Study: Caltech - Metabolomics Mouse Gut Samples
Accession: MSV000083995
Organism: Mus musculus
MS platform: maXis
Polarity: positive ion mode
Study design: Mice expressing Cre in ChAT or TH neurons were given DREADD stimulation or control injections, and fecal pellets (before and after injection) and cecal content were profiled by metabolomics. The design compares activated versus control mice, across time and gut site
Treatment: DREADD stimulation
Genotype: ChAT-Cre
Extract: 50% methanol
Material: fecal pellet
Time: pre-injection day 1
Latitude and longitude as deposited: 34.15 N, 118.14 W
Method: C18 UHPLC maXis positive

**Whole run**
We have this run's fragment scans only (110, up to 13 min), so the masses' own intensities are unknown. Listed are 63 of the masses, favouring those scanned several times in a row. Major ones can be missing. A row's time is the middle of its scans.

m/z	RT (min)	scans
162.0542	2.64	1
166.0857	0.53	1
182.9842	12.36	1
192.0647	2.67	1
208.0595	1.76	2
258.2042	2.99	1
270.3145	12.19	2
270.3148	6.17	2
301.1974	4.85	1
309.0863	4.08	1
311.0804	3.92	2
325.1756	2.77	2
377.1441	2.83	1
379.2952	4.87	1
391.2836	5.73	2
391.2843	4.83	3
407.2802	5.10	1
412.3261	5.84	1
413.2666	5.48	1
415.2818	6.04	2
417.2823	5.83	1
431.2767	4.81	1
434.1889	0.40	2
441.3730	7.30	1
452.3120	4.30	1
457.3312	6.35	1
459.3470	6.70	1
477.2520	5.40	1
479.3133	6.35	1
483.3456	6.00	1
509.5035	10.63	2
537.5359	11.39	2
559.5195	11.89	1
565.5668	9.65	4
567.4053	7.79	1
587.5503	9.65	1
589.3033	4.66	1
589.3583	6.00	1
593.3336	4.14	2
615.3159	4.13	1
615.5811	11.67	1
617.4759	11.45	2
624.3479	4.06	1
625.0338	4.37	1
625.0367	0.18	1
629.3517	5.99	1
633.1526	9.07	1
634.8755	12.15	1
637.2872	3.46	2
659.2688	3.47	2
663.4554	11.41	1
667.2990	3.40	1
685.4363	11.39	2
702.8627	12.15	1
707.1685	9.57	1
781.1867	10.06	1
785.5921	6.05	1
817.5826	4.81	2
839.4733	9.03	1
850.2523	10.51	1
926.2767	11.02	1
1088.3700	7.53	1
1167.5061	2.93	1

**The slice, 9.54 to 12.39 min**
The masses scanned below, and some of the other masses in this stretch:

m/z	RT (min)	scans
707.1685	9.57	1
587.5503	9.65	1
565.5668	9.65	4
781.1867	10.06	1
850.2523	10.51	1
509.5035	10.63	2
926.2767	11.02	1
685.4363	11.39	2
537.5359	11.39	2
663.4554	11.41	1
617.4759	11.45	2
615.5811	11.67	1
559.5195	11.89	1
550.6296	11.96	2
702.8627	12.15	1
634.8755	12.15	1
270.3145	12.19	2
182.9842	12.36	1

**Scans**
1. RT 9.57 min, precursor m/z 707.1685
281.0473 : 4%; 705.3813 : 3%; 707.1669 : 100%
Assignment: Likely siloxane background ion. This scan alone may not settle the call. Confidence 0.93.

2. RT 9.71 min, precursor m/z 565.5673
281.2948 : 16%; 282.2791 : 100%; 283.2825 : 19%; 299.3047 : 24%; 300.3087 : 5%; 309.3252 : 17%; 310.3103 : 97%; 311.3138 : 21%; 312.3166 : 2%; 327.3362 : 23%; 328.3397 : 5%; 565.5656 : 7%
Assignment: Best ion formula, uncertain: C36H73N2O2+. The call may need more than this one scan.

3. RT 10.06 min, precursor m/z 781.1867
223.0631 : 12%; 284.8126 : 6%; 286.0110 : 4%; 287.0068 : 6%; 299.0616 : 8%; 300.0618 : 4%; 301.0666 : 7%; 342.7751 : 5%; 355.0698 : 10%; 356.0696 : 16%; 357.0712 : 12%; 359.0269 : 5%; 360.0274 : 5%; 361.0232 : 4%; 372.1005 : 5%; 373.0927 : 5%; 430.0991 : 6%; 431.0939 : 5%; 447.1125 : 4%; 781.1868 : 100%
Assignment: Likely siloxane background ion. Confidence 0.95.

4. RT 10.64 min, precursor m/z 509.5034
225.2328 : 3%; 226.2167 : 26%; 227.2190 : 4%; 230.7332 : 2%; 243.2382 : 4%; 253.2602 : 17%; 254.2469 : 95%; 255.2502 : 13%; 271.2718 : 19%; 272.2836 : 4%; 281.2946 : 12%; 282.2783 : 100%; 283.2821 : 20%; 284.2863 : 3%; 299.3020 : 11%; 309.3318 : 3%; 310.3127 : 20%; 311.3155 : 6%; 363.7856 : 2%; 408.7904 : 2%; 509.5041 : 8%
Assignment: Composition C32H65N2O2+; not identified further. This scan alone may not settle the call.

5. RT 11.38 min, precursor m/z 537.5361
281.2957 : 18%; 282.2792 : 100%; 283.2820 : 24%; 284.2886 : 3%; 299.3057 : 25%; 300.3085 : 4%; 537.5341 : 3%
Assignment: Best ion formula, uncertain: C34H69N2O2+. This scan alone may not settle the call.

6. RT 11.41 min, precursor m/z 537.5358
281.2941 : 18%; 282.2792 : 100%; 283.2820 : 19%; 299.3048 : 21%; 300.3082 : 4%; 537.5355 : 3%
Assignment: Best ion formula, uncertain: C34H69N2O2+. This scan alone may not settle the call.

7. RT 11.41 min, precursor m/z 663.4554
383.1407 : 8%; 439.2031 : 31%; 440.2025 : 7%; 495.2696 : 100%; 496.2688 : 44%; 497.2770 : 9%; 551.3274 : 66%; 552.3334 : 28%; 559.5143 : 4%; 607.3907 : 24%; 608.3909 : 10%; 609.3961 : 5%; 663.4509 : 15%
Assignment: Best ion formula, uncertain: C42H64O4P+. This ion alone may not settle the call.

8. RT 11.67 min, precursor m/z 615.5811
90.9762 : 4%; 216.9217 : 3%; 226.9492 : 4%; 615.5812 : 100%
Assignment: Likely inorganic or metal-containing ion. This scan alone may not settle the call. Confidence 0.78.

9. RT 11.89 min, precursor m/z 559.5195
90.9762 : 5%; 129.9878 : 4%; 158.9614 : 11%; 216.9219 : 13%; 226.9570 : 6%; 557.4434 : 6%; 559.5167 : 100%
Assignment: Likely inorganic or metal-containing ion. This scan alone may not settle the call. Confidence 0.68.

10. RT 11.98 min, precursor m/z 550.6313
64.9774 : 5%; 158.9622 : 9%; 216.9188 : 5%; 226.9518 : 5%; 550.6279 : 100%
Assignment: Likely inorganic or metal-containing ion. Confidence 0.65.

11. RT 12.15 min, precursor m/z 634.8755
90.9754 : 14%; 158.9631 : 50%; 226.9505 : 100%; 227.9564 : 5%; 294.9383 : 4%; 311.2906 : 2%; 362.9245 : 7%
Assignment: Likely salt cluster ion. Confidence 0.80.

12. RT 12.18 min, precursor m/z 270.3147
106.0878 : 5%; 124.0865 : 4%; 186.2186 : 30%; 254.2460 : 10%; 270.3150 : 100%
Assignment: Composition C18H40N+; not identified further. This scan alone may not settle the call.

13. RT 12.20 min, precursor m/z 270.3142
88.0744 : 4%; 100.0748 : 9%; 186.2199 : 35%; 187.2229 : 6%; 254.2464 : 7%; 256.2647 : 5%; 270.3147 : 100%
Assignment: Composition C18H40N+; not identified further. Confidence 1.00. Likely class: Organonitrogen compounds.
Peak assignments:
  186.2199: C12H28N+
  270.3147: C18H40N+ (precursor)

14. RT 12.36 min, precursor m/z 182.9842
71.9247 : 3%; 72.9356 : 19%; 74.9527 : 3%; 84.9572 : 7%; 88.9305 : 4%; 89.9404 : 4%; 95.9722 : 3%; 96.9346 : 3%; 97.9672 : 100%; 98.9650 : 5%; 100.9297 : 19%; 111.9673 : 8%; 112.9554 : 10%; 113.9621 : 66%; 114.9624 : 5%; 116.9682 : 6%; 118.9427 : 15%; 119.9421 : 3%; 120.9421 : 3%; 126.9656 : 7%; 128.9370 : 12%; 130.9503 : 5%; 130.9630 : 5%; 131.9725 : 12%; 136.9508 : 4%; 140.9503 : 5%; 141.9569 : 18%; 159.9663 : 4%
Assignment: Likely inorganic or metal-containing ion. Confidence 0.80.

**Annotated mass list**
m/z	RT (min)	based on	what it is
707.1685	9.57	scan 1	probably a siloxane background ion
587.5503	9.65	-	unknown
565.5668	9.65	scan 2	tentatively C36H73N2O2+
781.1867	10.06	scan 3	probably a siloxane background ion
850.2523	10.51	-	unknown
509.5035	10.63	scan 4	probably C32H65N2O2+
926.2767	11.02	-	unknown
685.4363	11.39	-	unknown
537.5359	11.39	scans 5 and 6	tentatively C34H69N2O2+
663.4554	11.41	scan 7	tentatively C42H64O4P+
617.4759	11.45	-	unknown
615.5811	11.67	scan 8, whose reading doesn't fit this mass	unknown
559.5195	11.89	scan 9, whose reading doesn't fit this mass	unknown
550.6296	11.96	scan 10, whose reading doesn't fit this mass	unknown
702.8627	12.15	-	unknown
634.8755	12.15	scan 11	probably a salt cluster ion
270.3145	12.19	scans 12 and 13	probably C18H40N+
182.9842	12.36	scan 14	probably an inorganic or metal-containing ion